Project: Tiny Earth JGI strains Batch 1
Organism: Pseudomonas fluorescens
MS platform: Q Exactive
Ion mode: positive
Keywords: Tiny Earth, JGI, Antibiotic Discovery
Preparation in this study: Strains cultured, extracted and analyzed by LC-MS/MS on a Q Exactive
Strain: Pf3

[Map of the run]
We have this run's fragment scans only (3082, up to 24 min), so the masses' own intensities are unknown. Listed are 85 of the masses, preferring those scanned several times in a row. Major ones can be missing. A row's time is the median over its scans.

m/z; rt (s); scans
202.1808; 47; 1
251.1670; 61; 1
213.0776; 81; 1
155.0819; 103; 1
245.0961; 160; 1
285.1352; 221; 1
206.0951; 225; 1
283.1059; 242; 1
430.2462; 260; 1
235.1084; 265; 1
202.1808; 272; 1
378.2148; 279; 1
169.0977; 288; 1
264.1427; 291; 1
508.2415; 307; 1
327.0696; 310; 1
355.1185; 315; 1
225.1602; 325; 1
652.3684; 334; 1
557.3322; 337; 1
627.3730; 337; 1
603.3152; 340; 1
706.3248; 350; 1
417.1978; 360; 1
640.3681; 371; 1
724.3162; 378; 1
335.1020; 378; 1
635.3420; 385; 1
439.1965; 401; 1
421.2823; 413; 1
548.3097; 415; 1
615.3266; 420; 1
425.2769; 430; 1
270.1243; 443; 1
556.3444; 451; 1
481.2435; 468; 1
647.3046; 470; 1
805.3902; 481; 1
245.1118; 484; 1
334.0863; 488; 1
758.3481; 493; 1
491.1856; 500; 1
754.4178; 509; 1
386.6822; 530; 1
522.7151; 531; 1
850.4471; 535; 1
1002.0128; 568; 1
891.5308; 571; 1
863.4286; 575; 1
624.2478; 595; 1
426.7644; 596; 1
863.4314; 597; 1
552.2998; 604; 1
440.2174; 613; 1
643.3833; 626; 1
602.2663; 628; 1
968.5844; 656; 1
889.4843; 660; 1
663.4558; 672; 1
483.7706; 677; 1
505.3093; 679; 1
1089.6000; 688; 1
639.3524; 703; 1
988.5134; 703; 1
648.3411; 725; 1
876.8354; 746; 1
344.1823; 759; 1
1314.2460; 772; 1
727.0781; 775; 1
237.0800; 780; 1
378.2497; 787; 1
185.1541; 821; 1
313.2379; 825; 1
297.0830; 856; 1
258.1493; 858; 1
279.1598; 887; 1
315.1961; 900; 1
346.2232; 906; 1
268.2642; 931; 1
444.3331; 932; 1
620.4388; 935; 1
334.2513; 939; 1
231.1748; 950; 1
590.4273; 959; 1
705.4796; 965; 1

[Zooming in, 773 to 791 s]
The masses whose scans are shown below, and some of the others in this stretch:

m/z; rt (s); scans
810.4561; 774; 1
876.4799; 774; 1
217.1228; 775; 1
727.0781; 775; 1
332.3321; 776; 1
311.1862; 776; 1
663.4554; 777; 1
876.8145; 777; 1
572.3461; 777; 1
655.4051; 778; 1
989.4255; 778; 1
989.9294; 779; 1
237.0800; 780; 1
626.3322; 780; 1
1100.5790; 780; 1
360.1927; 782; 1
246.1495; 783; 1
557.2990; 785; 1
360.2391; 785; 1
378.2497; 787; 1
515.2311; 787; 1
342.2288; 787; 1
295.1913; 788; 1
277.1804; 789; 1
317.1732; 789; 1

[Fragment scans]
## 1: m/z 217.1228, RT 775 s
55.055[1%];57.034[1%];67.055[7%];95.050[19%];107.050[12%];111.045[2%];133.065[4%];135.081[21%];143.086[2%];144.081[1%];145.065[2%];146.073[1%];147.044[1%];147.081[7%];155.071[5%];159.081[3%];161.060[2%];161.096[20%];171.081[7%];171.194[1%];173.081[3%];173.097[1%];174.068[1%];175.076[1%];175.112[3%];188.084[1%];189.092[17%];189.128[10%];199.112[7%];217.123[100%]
Ion formula C14H17O2+; adduct and structure open.
Annotated peaks: 55.055 = C4H7+; 57.034 = C3H5O+; 67.055 = C5H7+; 95.050 = C6H7O+; 107.050 = C7H7O+; 111.045 = C6H7O2+; 133.065 = C9H9O+ (C5H8O lost); 135.081 = C9H11O+ (C5H6O lost); 143.086 = C11H11+ (C3H6O2 lost); 145.065 = C10H9O+ (C4H8O lost); 147.044 = C9H7O2+ (C5H10 lost); 147.081 = C10H11O+ (C4H6O lost); 159.081 = C11H11O+ (C3H6O lost); 161.060 = C10H9O2+ (C4H8 lost); 161.096 = C11H13O+ (C3H4O lost); 171.081 = C12H11O+ (C2H6O lost); 173.097 = C12H13O+ (C2H4O lost); 175.076 = C11H11O2+ (C3H6 lost); 175.112 = C12H15O+ (C2H2O lost); 189.092 = C12H13O2+ (C2H4 lost); 189.128 = C13H17O+ (CO lost); 199.112 = C14H15O+ (H2O lost); 217.123 = C14H17O2+ precursor

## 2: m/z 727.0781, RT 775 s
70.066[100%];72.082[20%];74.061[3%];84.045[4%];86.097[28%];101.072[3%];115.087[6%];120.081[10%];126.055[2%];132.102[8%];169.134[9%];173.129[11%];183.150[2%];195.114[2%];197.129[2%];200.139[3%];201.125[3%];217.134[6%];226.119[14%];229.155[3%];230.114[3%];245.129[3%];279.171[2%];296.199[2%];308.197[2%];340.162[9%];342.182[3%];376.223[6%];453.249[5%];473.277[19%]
Fragments with one fitting formula: 173.129 C8H17N2O2+, 169.134 C9H17N2O+, 132.102 C6H14NO2+, 120.081 C8H10N+, 115.087 C5H11N2O+, 86.097 C5H12N+. No confident formula. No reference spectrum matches.

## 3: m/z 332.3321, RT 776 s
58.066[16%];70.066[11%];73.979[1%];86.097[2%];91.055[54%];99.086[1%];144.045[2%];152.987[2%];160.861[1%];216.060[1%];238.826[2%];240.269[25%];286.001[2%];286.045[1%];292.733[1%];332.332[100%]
Benzyl-dimethyl-tetradecylammonium, CCCCCCCCCCCCCC[N+](C)(C)Cc1ccccc1 or a close isomer (C23H42N, [M]+).
Annotated peaks: 58.066 = C3H8N+; 70.066 = C4H8N+; 91.055 = C7H7+; 240.269 = C16H34N+ (C7H8 lost); 332.332 = C23H42N+ precursor

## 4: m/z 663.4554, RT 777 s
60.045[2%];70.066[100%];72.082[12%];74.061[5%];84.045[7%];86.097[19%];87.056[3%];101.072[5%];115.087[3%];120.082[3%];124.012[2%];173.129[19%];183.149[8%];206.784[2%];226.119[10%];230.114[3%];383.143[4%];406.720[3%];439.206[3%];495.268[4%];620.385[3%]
Fragments with one fitting formula: 173.129 C8H17N2O2+, 101.072 C4H9N2O+, 86.097 C5H12N+, 84.045 C4H6NO+. No confident formula. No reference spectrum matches.

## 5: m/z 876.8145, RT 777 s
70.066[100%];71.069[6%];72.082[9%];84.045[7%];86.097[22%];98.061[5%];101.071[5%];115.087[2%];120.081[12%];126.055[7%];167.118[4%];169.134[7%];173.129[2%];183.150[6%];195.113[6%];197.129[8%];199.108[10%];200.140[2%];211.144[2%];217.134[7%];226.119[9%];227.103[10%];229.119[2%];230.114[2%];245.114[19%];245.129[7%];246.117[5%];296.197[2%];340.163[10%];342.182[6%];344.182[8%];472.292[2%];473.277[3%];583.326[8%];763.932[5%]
Fragments with one fitting formula: 169.134 C9H17N2O+, 126.055 C6H8NO2+, 120.081 C8H10N+, 98.061 C5H8NO+, 86.097 C5H12N+, 84.045 C4H6NO+. No confident formula. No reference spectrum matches.

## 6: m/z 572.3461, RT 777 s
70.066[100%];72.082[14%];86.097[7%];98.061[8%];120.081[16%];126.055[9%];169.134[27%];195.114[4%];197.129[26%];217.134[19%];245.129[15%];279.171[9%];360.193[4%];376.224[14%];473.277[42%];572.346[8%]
[M+H]+ of C30H45N5O6; a weak lead is CC(C)CC(NC(=O)C(Cc1ccccc1)NC(=O)C1CCCN1C(=O)C1CCCN1C(=O)C(N)C(C)C)C(=O)O or something close to it.
Annotated peaks: 70.066 = C4H8N+; 72.082 = C4H10N+; 86.097 = C5H12N+; 98.061 = C5H8NO+; 120.081 = C8H10N+; 126.055 = C6H8NO2+; 169.134 = C9H17N2O+; 195.114 = C10H15N2O2+; 197.129 = C10H17N2O2+; 217.134 = C13H17N2O+; 245.129 = C14H17N2O2+; 279.171 = C15H23N2O3+; 376.224 = C20H30N3O4+; 473.277 = C25H37N4O5+ (C5H9NO lost); 572.346 = C30H46N5O6+ precursor

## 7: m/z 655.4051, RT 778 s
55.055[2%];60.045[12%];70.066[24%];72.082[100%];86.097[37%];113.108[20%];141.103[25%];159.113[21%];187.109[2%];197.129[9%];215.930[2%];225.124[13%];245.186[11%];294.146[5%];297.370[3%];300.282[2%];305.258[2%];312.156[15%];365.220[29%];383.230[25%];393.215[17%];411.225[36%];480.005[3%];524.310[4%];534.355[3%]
Fragments with one fitting formula: 159.113 C7H15N2O2+, 141.103 C7H13N2O+, 113.108 C6H13N2+, 86.097 C5H12N+. No confident formula. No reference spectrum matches.

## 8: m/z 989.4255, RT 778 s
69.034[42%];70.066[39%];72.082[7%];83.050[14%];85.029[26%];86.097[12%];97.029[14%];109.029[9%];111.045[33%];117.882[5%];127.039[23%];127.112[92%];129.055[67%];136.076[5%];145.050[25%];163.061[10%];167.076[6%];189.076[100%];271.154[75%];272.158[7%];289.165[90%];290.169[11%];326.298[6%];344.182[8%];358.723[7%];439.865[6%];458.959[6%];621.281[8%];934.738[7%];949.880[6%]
Fragments with one fitting formula: 163.061 C6H11O5+, 145.050 C6H9O4+, 136.076 C8H10NO+, 129.055 C6H9O3+, 127.112 C8H15O+, 127.039 C6H7O3+, 111.045 C6H7O2+, 109.029 C6H5O2+, 97.029 C5H5O2+, 86.097 C5H12N+, 85.029 C4H5O2+, 83.050 C5H7O+, 70.066 C4H8N+. No confident formula. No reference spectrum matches.

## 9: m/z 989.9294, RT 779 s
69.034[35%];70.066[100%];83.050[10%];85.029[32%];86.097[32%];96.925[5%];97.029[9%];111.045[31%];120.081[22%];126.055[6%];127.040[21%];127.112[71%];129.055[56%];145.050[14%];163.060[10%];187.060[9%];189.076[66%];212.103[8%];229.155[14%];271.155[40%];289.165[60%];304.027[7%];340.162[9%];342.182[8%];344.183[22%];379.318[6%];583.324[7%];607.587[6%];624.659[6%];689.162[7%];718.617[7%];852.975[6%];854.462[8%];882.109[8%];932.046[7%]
Fragments with one fitting formula: 145.050 C6H9O4+, 129.055 C6H9O3+, 127.112 C8H15O+, 127.040 C6H7O3+, 126.055 C6H8NO2+, 120.081 C8H10N+, 111.045 C6H7O2+, 97.029 C5H5O2+, 86.097 C5H12N+, 85.029 C4H5O2+, 83.050 C5H7O+. No confident formula. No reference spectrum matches.

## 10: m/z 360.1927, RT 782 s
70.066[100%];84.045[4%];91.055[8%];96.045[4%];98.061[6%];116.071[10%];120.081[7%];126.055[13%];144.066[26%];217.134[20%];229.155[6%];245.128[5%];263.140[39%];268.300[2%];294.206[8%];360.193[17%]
[M+H]+ of C19H25N3O4; a weak lead is Pro-Pro-Phe, O=C(O)C(Cc1ccccc1)NC(=O)C1CCCN1C(=O)C1CCCN1 or something close to it. Likely class: Polypeptides.
Annotated peaks: 70.066 = C4H8N+; 91.055 = C7H7+; 96.045 = C5H6NO+; 98.061 = C5H8NO+; 116.071 = C5H10NO2+; 120.081 = C8H10N+; 126.055 = C6H8NO2+; 144.066 = C6H10NO3+; 217.134 = C13H17N2O+; 229.155 = C11H21N2O3+; 245.128 = C14H17N2O2+; 263.140 = C14H19N2O3+ (C5H7NO lost); 360.193 = C19H26N3O4+ precursor
Structure candidates for C19H25N3O4 [M+H]+, most likely first: 0.41 Pro-Pro-Phe, O=C(O)C(Cc1ccccc1)NC(=O)C1CCCN1C(=O)C1CCCN1; 0.59 something else

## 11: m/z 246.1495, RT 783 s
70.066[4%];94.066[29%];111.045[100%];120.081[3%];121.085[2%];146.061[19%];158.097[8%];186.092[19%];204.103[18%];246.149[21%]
Ion formula C15H20NO2+; adduct and structure open.
Annotated peaks: 94.066 = C6H8N+; 111.045 = C6H7O2+; 146.061 = C9H8NO+; 158.097 = C11H12N+ (C4H8O2 lost); 186.092 = C12H12NO+ (C3H8O lost); 204.103 = C12H14NO2+ (C3H6 lost); 246.149 = C15H20NO2+ precursor

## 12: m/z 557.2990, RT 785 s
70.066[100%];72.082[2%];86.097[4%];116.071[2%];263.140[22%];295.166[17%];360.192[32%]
Ion C29H41N4O7+, likely [M+H]+ of C29H40N4O7; structure open. Likely class: Polypeptides.
Annotated peaks: 70.066 = C4H8N+; 263.140 = C14H19N2O3+; 295.166 = C15H23N2O4+; 360.192 = C19H26N3O4+

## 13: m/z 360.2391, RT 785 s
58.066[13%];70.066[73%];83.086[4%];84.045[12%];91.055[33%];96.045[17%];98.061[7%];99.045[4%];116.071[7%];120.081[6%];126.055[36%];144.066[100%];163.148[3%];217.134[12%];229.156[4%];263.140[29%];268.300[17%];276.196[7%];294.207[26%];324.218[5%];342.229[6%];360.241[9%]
Ion formula C18H34NO6+; adduct and structure open.
Annotated peaks: 58.066 = C3H8N+; 70.066 = C4H8N+; 84.045 = C4H6NO+; 91.055 = C7H7+; 96.045 = C5H6NO+; 98.061 = C5H8NO+; 99.045 = C5H7O2+; 116.071 = C5H10NO2+; 120.081 = C8H10N+; 126.055 = C6H8NO2+; 144.066 = C6H10NO3+; 276.196 = C17H26NO2+; 294.207 = C17H28NO3+; 324.218 = C18H30NO4+ (2 H2O lost); 342.229 = C18H32NO5+ (H2O lost); 360.241 = C18H34NO6+ precursor
Structure candidates for C18H35NO7 [M+H-H2O]+, most likely first: 0.13 CCCCCCCCCC(O)CC(=O)NC1C(O)OC(CO)C(O)C1O (in silico); 0.04 CCCCCCCCCC(O)CC(=O)NC(C=O)C(O)C(O)C(O)CO; 0.83 something else

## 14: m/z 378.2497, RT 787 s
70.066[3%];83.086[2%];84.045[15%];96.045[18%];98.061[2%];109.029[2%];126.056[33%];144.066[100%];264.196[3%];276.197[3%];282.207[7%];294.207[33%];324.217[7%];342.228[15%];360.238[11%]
Ion C18H36NO7+, likely [M+H]+ of C18H35NO7; structure open.
Annotated peaks: 84.045 = C4H6NO+; 96.045 = C5H6NO+; 126.056 = C6H8NO2+; 144.066 = C6H10NO3+; 282.207 = C16H28NO3+; 294.207 = C17H28NO3+; 342.228 = C18H32NO5+ (2 H2O lost)
Structure candidates for C18H35NO7 [M+H]+, most likely first: 0.15 CCCCCCCCCC(O)CC(=O)NC1C(O)OC(CO)C(O)C1O (in silico); 0.09 CCCCCCCCCC(O)CC(=O)NC(C=O)C(O)C(O)C(O)CO; 0.03 CCCCCCCCCCC(O)C(=O)NC1C(O)OC(CO)C(O)C1O (in silico); 0.73 something else

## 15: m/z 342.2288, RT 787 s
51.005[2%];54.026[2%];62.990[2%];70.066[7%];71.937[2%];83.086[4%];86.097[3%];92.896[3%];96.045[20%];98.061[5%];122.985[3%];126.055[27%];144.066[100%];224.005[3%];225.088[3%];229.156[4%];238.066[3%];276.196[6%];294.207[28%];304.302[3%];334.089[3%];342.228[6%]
Appears at about the same time as scan 14, and together they fit one molecule, C18H35NO7, as [M+H]+ there and [M+H-2H2O]+ here. The ion is then C18H32NO5+.
Annotated peaks: 70.066 = C4H8N+; 83.086 = C6H11+; 96.045 = C5H6NO+; 98.061 = C5H8NO+; 126.055 = C6H8NO2+; 144.066 = C6H10NO3+; 276.196 = C17H26NO2+; 294.207 = C17H28NO3+ (CH4O2 lost); 342.228 = C18H32NO5+ precursor

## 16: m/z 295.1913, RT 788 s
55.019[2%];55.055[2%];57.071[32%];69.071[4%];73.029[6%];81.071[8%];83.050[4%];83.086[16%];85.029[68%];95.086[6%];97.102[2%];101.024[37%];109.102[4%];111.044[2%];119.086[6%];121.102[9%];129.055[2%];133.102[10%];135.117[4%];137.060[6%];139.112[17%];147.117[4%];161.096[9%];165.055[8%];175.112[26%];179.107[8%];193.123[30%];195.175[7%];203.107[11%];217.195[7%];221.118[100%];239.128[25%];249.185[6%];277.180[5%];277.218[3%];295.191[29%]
Ion C17H27O4+, likely [M+H]+ of C17H26O4; structure open.
Annotated peaks: 57.071 = C4H9+; 69.071 = C5H9+; 73.029 = C3H5O2+; 81.071 = C6H9+; 83.086 = C6H11+; 85.029 = C4H5O2+; 95.086 = C7H11+; 101.024 = C4H5O3+; 119.086 = C9H11+; 121.102 = C9H13+; 133.102 = C10H13+; 137.060 = C8H9O2+; 139.112 = C9H15O+; 161.096 = C11H13O+; 165.055 = C9H9O3+; 175.112 = C12H15O+; 179.107 = C11H15O2+; 193.123 = C12H17O2+; 195.175 = C13H23O+; 217.195 = C16H25+ (CH2O4 lost); 221.118 = C13H17O3+ (C4H10O lost); 239.128 = C13H19O4+ (C4H8 lost); 249.185 = C16H25O2+ (CH2O2 lost); 295.191 = C17H27O4+ precursor

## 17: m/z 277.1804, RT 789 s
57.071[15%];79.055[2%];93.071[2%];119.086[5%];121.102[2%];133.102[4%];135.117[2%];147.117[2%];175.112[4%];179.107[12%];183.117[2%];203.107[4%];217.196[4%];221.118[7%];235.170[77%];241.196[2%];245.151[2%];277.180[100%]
Ion formula C17H25O3+; adduct and structure open.
Annotated peaks: 57.071 = C4H9+; 119.086 = C9H11+; 133.102 = C10H13+; 175.112 = C12H15O+; 179.107 = C11H15O2+ (C6H10O lost); 203.107 = C13H15O2+ (C4H10O lost); 221.118 = C13H17O3+ (C4H8 lost); 235.170 = C15H23O2+ (C2H2O lost); 277.180 = C17H25O3+ precursor

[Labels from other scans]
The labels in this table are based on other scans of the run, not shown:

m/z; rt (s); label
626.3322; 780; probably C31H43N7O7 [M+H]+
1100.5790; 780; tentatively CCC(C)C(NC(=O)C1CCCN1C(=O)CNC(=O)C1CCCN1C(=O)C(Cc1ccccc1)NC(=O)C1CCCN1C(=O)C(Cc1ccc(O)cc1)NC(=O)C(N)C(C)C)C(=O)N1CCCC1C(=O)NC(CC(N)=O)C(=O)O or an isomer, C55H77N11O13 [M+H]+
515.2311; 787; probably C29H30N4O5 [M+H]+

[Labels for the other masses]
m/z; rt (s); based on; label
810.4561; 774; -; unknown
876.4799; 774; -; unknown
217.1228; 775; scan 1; C14H17O2+
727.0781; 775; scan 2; unknown
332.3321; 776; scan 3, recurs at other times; Benzyl-dimethyl-tetradecylammonium or an isomer, C23H42N [M]+, usually a lab contaminant (perhaps background, or a peak's tail)
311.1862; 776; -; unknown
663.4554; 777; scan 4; unknown
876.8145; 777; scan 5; unknown
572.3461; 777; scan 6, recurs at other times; tentatively CC(C)CC(NC(=O)C(Cc1ccccc1)NC(=O)C1CCCN1C(=O)C1CCCN1C(=O)C(N)C(C)C)C(=O)O or an isomer, C30H45N5O6 [M+H]+ (perhaps background, or a peak's tail)
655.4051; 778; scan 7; unknown
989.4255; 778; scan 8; unknown
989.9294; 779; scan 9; unknown
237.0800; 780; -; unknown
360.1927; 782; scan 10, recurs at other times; tentatively Pro-Pro-Phe or an isomer, C19H25N3O4 [M+H]+ (perhaps background, or a peak's tail)
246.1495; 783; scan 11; C15H20NO2+
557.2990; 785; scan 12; probably C29H40N4O7 [M+H]+
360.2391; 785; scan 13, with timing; probably [M+H-H2O]+ of the molecule that gives 378.2497 (C18H35NO7)
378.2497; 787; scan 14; probably C18H35NO7 [M+H]+
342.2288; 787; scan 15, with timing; probably [M+H-2H2O]+ of the molecule that gives 378.2497 (C18H35NO7)
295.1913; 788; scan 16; probably C17H26O4 [M+H]+
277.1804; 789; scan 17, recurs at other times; C17H25O3+ (perhaps background, or a peak's tail)
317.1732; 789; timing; probably [M+Na]+ of the molecule that gives 295.1913 (C17H26O4)

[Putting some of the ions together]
- At 787 s, 3 masses probably come from one molecule, C18H35NO7: 378.2497 [M+H]+, 360.2391 [M+H-H2O]+ and 342.2288 [M+H-2H2O]+.
- At 788 s, 2 masses probably come from one molecule, C17H26O4: 295.1913 [M+H]+ and 317.1732 [M+Na]+.